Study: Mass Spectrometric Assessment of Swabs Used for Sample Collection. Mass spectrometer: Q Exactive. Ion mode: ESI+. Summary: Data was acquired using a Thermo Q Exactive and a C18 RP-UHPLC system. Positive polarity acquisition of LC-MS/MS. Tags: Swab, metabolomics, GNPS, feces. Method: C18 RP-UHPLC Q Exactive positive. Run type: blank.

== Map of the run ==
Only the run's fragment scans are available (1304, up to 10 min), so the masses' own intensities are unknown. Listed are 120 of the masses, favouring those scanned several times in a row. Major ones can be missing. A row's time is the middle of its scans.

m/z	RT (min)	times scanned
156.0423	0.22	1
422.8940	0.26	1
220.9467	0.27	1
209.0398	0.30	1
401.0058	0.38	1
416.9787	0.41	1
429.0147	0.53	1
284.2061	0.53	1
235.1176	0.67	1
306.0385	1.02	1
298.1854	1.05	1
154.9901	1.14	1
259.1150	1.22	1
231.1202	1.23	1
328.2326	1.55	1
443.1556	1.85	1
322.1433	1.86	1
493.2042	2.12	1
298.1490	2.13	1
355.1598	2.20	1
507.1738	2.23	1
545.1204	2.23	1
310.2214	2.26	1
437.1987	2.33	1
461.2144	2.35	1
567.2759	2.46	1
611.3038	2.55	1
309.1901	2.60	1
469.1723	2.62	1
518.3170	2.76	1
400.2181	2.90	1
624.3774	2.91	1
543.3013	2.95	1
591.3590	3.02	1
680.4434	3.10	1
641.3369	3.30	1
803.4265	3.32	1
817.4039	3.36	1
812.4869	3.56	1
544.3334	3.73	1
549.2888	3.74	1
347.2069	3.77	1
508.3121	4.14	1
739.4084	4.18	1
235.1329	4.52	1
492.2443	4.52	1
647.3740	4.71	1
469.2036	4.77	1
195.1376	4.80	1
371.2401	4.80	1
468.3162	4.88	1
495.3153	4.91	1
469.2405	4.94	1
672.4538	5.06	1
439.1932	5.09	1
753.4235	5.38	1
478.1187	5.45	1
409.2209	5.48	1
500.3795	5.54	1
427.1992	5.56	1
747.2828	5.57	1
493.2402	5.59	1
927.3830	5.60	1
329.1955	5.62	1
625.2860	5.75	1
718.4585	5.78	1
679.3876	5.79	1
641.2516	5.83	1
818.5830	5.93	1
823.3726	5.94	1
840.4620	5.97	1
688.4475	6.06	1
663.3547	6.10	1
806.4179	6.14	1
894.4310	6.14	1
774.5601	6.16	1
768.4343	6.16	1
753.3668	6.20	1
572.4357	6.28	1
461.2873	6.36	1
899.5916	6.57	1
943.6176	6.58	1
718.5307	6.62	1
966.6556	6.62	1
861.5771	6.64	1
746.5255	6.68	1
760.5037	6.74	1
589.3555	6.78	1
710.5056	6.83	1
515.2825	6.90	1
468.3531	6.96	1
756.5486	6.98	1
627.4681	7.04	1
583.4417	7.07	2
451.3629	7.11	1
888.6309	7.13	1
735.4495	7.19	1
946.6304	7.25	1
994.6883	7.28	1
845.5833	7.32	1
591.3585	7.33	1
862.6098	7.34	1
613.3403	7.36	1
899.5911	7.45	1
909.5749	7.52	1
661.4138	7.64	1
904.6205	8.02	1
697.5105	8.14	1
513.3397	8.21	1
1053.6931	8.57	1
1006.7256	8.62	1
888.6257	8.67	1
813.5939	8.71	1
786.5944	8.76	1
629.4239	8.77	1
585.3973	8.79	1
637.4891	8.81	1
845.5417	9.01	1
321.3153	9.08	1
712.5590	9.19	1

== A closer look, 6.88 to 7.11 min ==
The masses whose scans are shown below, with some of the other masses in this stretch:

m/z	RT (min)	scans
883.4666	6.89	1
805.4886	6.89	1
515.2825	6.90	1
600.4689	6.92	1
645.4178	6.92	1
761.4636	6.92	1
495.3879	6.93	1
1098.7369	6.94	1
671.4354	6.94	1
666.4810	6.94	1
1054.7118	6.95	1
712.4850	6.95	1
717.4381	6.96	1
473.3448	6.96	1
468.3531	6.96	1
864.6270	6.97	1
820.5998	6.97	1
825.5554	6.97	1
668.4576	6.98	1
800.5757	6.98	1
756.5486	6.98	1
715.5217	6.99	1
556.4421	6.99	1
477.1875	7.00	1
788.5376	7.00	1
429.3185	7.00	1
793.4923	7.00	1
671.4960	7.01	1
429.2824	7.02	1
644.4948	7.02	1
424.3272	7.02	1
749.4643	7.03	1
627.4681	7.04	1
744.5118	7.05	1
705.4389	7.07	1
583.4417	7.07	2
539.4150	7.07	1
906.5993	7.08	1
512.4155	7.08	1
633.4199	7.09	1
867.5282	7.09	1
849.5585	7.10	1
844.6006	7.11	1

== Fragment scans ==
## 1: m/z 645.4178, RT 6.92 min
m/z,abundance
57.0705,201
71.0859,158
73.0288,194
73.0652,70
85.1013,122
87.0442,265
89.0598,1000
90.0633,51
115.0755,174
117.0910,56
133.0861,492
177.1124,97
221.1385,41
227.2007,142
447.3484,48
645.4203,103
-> Low-mass fragments fit 117.0910 C6H13O2+, 115.0755 C6H11O2+, 89.0598 C4H9O2+, 87.0442 C4H7O2+, 85.1013 C6H13+, 73.0652 C4H9O+, 73.0288 C3H5O2+, 71.0859 C5H11+, 57.0705 C4H9+. Possible markers: 89.0598 (polyethylene glycol unit). No confident formula. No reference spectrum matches.

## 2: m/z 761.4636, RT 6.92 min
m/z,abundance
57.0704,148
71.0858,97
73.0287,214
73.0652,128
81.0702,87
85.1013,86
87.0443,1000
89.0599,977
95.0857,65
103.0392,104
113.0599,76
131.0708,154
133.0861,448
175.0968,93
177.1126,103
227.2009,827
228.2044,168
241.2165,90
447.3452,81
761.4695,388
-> Tentative composition C37H70NaO14+. This ion alone may not settle the call.
Assigned peaks:
  m/z 57.0704 C4H9+
  m/z 71.0858 C5H11+
  m/z 73.0287 C3H5O2+
  m/z 73.0652 C4H9O+
  m/z 81.0702 C6H9+
  m/z 85.1013 C6H13+
  m/z 87.0443 C4H7O2+
  m/z 89.0599 C4H9O2+
  m/z 95.0857 C7H11+
  m/z 103.0392 C4H7O3+
  m/z 113.0599 C6H9O2+
  m/z 131.0708 C6H11O3+
  m/z 175.0968 C8H15O4+
  m/z 227.2009 C14H27O2+
  m/z 241.2165 C15H29O2+
  m/z 447.3452 C26H48NaO4+
  m/z 761.4695 precursor

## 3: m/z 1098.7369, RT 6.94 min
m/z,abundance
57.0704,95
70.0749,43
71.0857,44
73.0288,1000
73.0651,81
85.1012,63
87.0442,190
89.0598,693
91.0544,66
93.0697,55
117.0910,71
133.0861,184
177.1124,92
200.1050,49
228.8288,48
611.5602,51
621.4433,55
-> Low-mass fragments fit 117.0910 C6H13O2+, 93.0697 C7H9+, 91.0544 C7H7+, 89.0598 C4H9O2+, 87.0442 C4H7O2+, 85.1012 C6H13+, 73.0651 C4H9O+, 73.0288 C3H5O2+, 57.0704 C4H9+. Possible markers: 89.0598 (polyethylene glycol unit). No confident formula. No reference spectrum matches.

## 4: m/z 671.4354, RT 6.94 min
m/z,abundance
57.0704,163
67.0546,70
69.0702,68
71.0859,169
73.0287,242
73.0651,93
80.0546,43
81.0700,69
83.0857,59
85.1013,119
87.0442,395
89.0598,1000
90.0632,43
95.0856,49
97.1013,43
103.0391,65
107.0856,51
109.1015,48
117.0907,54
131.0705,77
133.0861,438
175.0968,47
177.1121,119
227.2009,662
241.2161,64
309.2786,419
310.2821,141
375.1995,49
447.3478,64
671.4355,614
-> Tentative formulas, best first: C36H63O11+ 0.67. The first would be C36H62O11 as [M+H]+. Assuming C36H63O11+: assigned ions: 447.3478 C28H47O4+, 309.2786 C20H37O2+, 241.2161 C15H29O2+, 227.2009 C14H27O2+, 175.0968 C8H15O4+, 131.0705 C6H11O3+, 117.0907 C6H13O2+, 109.1015 C8H13+, 107.0856 C8H11+, 103.0391 C4H7O3+, 97.1013 C7H13+, 95.0856 C7H11+, 89.0598 C4H9O2+, 87.0442 C4H7O2+, 85.1013 C6H13+, 83.0857 C6H11+, 81.0700 C6H9+, 73.0651 C4H9O+, 73.0287 C3H5O2+, 71.0859 C5H11+, 69.0702 C5H9+, 67.0546 C5H7+, 57.0704 C4H9+. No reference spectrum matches.

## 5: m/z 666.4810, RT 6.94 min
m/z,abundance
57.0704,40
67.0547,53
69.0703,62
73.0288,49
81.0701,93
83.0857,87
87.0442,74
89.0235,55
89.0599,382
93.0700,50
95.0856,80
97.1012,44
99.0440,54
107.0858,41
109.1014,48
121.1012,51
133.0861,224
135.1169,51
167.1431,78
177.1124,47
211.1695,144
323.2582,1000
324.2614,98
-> Low-mass fragments fit 167.1431 C11H19O+, 135.1169 C10H15+, 121.1012 C9H13+, 99.0440 C5H7O2+, 95.0856 C7H11+, 89.0599 C4H9O2+, 89.0235 C3H5O3+, 87.0442 C4H7O2+, 83.0857 C6H11+, 81.0701 C6H9+, 69.0703 C5H9+, 67.0547 C5H7+. Possible markers: 89.0599 (polyethylene glycol unit). No confident formula. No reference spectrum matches.

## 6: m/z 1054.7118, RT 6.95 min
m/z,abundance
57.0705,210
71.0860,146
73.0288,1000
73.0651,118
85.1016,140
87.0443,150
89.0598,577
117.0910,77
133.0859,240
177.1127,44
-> Low-mass fragments fit 117.0910 C6H13O2+, 89.0598 C4H9O2+, 87.0443 C4H7O2+, 85.1016 C6H13+, 73.0651 C4H9O+, 73.0288 C3H5O2+, 71.0860 C5H11+, 57.0705 C4H9+. Possible markers: 89.0598 (polyethylene glycol unit). No confident formula. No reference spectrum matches.

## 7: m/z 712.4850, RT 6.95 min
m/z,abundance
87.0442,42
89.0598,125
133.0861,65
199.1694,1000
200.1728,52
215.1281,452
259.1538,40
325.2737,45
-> Tentative composition C35H70NO13+.
Candidates for C35H66O13 [M+NH4]+, with the chance of each:
  CCCCCCCCCC(=O)OCCOCCOCCOCCOCCOCCOCCOCCOC(=O)CCCCCCCC(=O)O (in silico) (14%)
  C=CC(=O)OCCOCCOCCOCCOCCOCCOCCOCCOCCOCCOC(=O)CCCCCCCCCCC (3%)
  none of these (83%)
Assigned peaks:
  m/z 87.0442 C4H7O2+
  m/z 89.0598 C4H9O2+
  m/z 199.1694 C12H23O2+
  m/z 215.1281 C11H19O4+
  m/z 259.1538 C13H23O5+
  m/z 325.2737 C20H37O3+

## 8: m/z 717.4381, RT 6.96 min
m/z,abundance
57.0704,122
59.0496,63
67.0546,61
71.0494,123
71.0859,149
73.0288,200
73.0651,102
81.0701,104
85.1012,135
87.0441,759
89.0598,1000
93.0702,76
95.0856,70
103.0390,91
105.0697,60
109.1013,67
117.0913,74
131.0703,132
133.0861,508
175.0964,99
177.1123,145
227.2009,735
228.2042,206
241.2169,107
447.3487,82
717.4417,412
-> Low-mass fragments fit 131.0703 C6H11O3+, 117.0913 C6H13O2+, 109.1013 C8H13+, 105.0697 C8H9+, 103.0390 C4H7O3+, 95.0856 C7H11+, 93.0702 C7H9+, 89.0598 C4H9O2+, 87.0441 C4H7O2+, 85.1012 C6H13+, 81.0701 C6H9+, 73.0651 C4H9O+, 73.0288 C3H5O2+, 71.0859 C5H11+, 71.0494 C4H7O+, 67.0546 C5H7+, 59.0496 C3H7O+, 57.0704 C4H9+. Possible markers: 89.0598 (polyethylene glycol unit). Tentative formulas, best first: C32H65N2O15+ 0.13. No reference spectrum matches.

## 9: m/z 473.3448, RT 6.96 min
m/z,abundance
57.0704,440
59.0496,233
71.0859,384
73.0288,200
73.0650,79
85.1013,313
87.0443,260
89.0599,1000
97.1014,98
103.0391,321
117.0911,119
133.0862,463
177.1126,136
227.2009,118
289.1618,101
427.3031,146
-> Tentative composition C24H50NaO7+.
Candidates for C24H50O7 [M+Na]+, with the chance of each:
  CCCCCCCCCCOCCOCCOCCOCCOCCOCCOCC (20%)
  Hexaethylene glycol monododecyl ether, CCCCCCCCCCCCOCCOCCOCCOCCOCCOCCO (19%)
  none of these (61%)
Assigned peaks:
  m/z 57.0704 C4H9+
  m/z 59.0496 C3H7O+
  m/z 71.0859 C5H11+
  m/z 73.0288 C3H5O2+
  m/z 73.0650 C4H9O+
  m/z 85.1013 C6H13+
  m/z 87.0443 C4H7O2+
  m/z 97.1014 C7H13+
  m/z 103.0391 C4H7O3+
  m/z 117.0911 C6H13O2+
  m/z 227.2009 C14H27O2+
  m/z 289.1618 C12H26NaO6+
  m/z 427.3031 C22H44NaO6+ (C2H6O lost)

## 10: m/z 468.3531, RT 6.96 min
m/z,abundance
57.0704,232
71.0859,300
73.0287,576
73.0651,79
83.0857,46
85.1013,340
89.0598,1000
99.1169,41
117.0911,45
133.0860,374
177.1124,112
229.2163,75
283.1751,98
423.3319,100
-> C23H50NO8+; most likely C23H46O8 as [M+NH4]+. No structure assigned.
Candidates for C23H46O8 [M+NH4]+, with the chance of each:
  CCCCCCCCCCOCCOCCOCCOCCOCCOCCOC=O (in silico) (19%)
  none of these (81%)
Assigned peaks:
  m/z 57.0704 C4H9+
  m/z 71.0859 C5H11+
  m/z 73.0287 C3H5O2+
  m/z 73.0651 C4H9O+
  m/z 83.0857 C6H11+
  m/z 85.1013 C6H13+
  m/z 89.0598 C4H9O2+
  m/z 99.1169 C7H15+
  m/z 117.0911 C6H13O2+
  m/z 229.2163 C14H29O2+
  m/z 283.1751 C12H27O7+
  m/z 423.3319 C22H47O7+ (CH3NO lost)

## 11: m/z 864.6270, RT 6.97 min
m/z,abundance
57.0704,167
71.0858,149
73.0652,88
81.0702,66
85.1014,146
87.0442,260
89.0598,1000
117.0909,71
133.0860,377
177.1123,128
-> C42H90NO16+; most likely C42H86O16 as [M+NH4]+. No structure assigned.
Assigned peaks:
  m/z 57.0704 C4H9+
  m/z 71.0858 C5H11+
  m/z 73.0652 C4H9O+
  m/z 81.0702 C6H9+
  m/z 85.1014 C6H13+
  m/z 87.0442 C4H7O2+
  m/z 89.0598 C4H9O2+
  m/z 117.0909 C6H13O2+

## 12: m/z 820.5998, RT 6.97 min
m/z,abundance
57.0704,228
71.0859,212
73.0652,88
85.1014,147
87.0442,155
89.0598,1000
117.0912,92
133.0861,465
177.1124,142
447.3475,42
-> C40H86NO15+; most likely C40H82O15 as [M+NH4]+. No structure assigned.
Candidates for C40H82O15 [M+NH4]+, with the chance of each:
  CCCCCCCCCCCCOCCOCCOCCOCCOCCOCCOCCOCCOCCOCCOCCOCCOCCOCCO (42%)
  none of these (58%)
Assigned peaks:
  m/z 57.0704 C4H9+
  m/z 71.0859 C5H11+
  m/z 73.0652 C4H9O+
  m/z 85.1014 C6H13+
  m/z 87.0442 C4H7O2+
  m/z 89.0598 C4H9O2+
  m/z 117.0912 C6H13O2+
  m/z 447.3475 C28H47O4+

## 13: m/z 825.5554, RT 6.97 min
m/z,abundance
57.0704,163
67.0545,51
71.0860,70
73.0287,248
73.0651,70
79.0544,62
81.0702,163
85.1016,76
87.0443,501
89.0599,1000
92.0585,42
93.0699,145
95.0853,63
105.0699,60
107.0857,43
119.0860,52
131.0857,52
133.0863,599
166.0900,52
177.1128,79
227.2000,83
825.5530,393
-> Elutes with scan 12, and the two masses fit one molecule, C40H82O15, as [M+NH4]+ there and [M+Na]+ here. So this ion is probably C40H82NaO15+.
Assigned peaks:
  m/z 57.0704 C4H9+
  m/z 67.0545 C5H7+
  m/z 71.0860 C5H11+
  m/z 73.0287 C3H5O2+
  m/z 73.0651 C4H9O+
  m/z 79.0544 C6H7+
  m/z 81.0702 C6H9+
  m/z 85.1016 C6H13+
  m/z 87.0443 C4H7O2+
  m/z 89.0599 C4H9O2+
  m/z 93.0699 C7H9+
  m/z 95.0853 C7H11+
  m/z 105.0699 C8H9+
  m/z 107.0857 C8H11+
  m/z 119.0860 C9H11+
  m/z 131.0857 C10H11+
  m/z 227.2000 C14H27O2+
  m/z 825.5530 precursor

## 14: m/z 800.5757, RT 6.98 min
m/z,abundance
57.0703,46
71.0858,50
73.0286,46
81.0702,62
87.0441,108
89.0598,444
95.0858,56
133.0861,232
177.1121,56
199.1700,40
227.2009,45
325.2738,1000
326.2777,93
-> Tentative composition C40H82NO14+.
Assigned peaks:
  m/z 57.0703 C4H9+
  m/z 71.0858 C5H11+
  m/z 73.0286 C3H5O2+
  m/z 81.0702 C6H9+
  m/z 87.0441 C4H7O2+
  m/z 89.0598 C4H9O2+
  m/z 95.0858 C7H11+
  m/z 199.1700 C12H23O2+
  m/z 227.2009 C14H27O2+
  m/z 325.2738 C20H37O3+

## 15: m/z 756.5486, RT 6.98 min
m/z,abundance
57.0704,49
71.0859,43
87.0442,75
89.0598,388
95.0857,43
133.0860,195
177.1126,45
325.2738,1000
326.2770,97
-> Tentative composition C38H78NO13+. This ion alone may not settle the call.
Assigned peaks:
  m/z 57.0704 C4H9+
  m/z 71.0859 C5H11+
  m/z 87.0442 C4H7O2+
  m/z 89.0598 C4H9O2+
  m/z 95.0857 C7H11+
  m/z 325.2738 C20H37O3+

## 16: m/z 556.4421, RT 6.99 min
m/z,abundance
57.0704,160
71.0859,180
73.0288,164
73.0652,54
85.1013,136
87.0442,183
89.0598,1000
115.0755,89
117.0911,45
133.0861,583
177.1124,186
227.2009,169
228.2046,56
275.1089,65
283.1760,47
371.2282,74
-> [M+NH4]+ of C28H58O9; a weak lead is Octaethylene glycol monododecyl ether, CCCCCCCCCCCCOCCOCCOCCOCCOCCOCCOCCOCCO or something close to it.
Assigned peaks:
  m/z 57.0704 C4H9+
  m/z 71.0859 C5H11+
  m/z 73.0288 C3H5O2+
  m/z 73.0652 C4H9O+
  m/z 85.1013 C6H13+
  m/z 87.0442 C4H7O2+
  m/z 89.0598 C4H9O2+
  m/z 115.0755 C6H11O2+
  m/z 117.0911 C6H13O2+
  m/z 227.2009 C14H27O2+
  m/z 283.1760 C12H27O7+
  m/z 371.2282 C16H35O9+

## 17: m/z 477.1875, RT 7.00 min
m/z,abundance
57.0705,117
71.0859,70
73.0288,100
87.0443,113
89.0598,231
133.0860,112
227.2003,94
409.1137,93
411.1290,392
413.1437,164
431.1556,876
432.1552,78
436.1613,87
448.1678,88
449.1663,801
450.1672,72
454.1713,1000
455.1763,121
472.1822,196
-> Low-mass fragments fit 89.0598 C4H9O2+, 87.0443 C4H7O2+, 73.0288 C3H5O2+, 71.0859 C5H11+, 57.0705 C4H9+. Possible markers: 89.0598 (polyethylene glycol unit). No confident formula. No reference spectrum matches.

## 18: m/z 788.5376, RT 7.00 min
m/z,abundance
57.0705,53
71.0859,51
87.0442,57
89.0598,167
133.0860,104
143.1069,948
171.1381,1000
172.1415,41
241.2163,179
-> [M+NH4]+ of C38H74O15; a weak lead is CCCCCCCC(=O)OCCOCCOCCOCCOCCOCCOCCOCCOCCOCCOCCOCCOC(=O)CCCCC or something close to it.
Assigned peaks:
  m/z 57.0705 C4H9+
  m/z 71.0859 C5H11+
  m/z 87.0442 C4H7O2+
  m/z 89.0598 C4H9O2+
  m/z 143.1069 C8H15O2+
  m/z 171.1381 C10H19O2+
  m/z 241.2163 C15H29O2+

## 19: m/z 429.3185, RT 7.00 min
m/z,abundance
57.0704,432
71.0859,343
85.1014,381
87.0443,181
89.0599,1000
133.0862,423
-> [M+Na]+ of C22H46O6; a weak lead is Laureth-5, CCCCCCCCCCCCOCCOCCOCCOCCOCCO or something close to it. This ion alone may not settle the call.
Assigned peaks:
  m/z 57.0704 C4H9+
  m/z 71.0859 C5H11+
  m/z 85.1014 C6H13+
  m/z 87.0443 C4H7O2+

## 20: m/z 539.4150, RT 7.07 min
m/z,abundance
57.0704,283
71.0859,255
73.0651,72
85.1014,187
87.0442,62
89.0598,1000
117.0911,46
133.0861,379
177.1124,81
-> Appears at about the same time as scan 16, and the two masses fit one molecule, C28H58O9, as [M+NH4]+ there and [M+H]+ here. Likely Octaethylene glycol monododecyl ether, CCCCCCCCCCCCOCCOCCOCCOCCOCCOCCOCCOCCO or a close isomer (C28H58O9, [M+H]+).
Assigned peaks:
  m/z 57.0704 C4H9+
  m/z 71.0859 C5H11+
  m/z 73.0651 C4H9O+
  m/z 85.1014 C6H13+
  m/z 87.0442 C4H7O2+
  m/z 89.0598 C4H9O2+
  m/z 117.0911 C6H13O2+

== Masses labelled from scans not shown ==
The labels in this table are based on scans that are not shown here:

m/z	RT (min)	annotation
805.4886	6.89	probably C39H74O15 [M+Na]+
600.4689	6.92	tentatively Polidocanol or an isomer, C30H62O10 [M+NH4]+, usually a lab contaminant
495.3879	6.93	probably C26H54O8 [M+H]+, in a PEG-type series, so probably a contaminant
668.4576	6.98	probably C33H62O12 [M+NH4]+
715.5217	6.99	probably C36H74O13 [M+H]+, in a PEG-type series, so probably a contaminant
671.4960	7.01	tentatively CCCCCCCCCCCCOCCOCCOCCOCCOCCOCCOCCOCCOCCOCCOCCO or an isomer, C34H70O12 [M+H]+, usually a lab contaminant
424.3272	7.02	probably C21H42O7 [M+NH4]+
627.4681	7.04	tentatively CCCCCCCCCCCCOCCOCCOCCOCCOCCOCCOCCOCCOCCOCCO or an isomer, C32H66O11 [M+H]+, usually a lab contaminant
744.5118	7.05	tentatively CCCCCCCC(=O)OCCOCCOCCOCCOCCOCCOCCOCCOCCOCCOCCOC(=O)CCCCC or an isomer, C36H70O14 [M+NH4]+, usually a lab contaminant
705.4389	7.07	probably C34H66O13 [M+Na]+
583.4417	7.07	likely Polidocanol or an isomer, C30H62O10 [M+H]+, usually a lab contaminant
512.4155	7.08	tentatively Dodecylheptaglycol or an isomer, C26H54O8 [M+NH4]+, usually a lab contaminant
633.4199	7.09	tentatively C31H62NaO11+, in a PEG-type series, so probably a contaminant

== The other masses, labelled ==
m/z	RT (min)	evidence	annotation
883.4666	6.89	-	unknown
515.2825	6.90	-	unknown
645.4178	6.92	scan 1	unknown
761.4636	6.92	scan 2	tentatively C37H70NaO14+
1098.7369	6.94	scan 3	unknown
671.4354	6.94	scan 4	unknown
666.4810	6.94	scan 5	unknown
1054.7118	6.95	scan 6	unknown
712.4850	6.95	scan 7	tentatively C35H70NO13+
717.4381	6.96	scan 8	unknown
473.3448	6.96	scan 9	tentatively C24H50NaO7+
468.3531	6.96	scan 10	probably C23H46O8 [M+NH4]+
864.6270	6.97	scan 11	probably C42H86O16 [M+NH4]+, in a PEG-type series, so probably a contaminant
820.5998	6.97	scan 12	probably C40H82O15 [M+NH4]+, in a PEG-type series, so probably a contaminant
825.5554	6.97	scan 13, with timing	probably [M+Na]+ of the molecule that gives 820.5998 (C40H82O15), in a PEG-type series, so probably a contaminant
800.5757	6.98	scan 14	tentatively C40H82NO14+
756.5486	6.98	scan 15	tentatively C38H78NO13+
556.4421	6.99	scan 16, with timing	probably [M+NH4]+ of the molecule that gives 539.4150 (likely Octaethylene glycol monododecyl ether or an isomer), usually a lab contaminant
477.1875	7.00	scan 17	unknown
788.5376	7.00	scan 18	tentatively CCCCCCCC(=O)OCCOCCOCCOCCOCCOCCOCCOCCOCCOCCOCCOCCOC(=O)CCCCC or an isomer, C38H74O15 [M+NH4]+, usually a lab contaminant
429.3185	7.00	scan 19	tentatively Laureth-5 or an isomer, C22H46O6 [M+Na]+, usually a lab contaminant
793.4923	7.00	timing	probably [M+Na]+ of the molecule that gives 788.5376 (C38H74O15), usually a lab contaminant
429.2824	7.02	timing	probably [M+Na]+ of the molecule that gives 424.3272 (C21H42O7)
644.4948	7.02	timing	probably [M+NH4]+ of the molecule that gives 627.4681 (tentatively CCCCCCCCCCCCOCCOCCOCCOCCOCCOCCOCCOCCOCCOCCO or an isomer), usually a lab contaminant
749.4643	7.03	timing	probably [M+Na]+ of the molecule that gives 744.5118 (C36H70O14), usually a lab contaminant
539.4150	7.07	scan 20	likely Octaethylene glycol monododecyl ether or an isomer, C28H58O9 [M+H]+, usually a lab contaminant
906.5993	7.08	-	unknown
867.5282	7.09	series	likely a PEG-type polymer or detergent, in a series 44.026 Da apart in neutral mass
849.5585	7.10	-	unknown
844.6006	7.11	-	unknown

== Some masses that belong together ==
- At 6.97 min, 2 masses probably come from one molecule, C40H82O15, in a PEG-type series, so probably a contaminant: 820.5998 [M+NH4]+ and 825.5554 [M+Na]+.
- At 7.00 min, 2 masses probably come from one molecule, tentatively CCCCCCCC(=O)OCCOCCOCCOCCOCCOCCOCCOCCOCCOCCOCCOCCOC(=O)CCCCC or an isomer (C38H74O15), usually a lab contaminant: 788.5376 [M+NH4]+ and 793.4923 [M+Na]+.
- At 7.02 min, 2 masses probably come from one molecule, C21H42O7: 424.3272 [M+NH4]+ and 429.2824 [M+Na]+.
- At 7.04 min, 2 masses probably come from one molecule, tentatively CCCCCCCCCCCCOCCOCCOCCOCCOCCOCCOCCOCCOCCOCCO or an isomer (C32H66O11), usually a lab contaminant: 627.4681 [M+H]+ and 644.4948 [M+NH4]+.
- At 7.05 min, 2 masses probably come from one molecule, tentatively CCCCCCCC(=O)OCCOCCOCCOCCOCCOCCOCCOCCOCCOCCOCCOC(=O)CCCCC or an isomer (C36H70O14), usually a lab contaminant: 744.5118 [M+NH4]+ and 749.4643 [M+Na]+.
- At 7.07 min, 2 masses probably come from one molecule, likely Octaethylene glycol monododecyl ether or an isomer (C28H58O9), usually a lab contaminant: 539.4150 [M+H]+ and 556.4421 [M+NH4]+.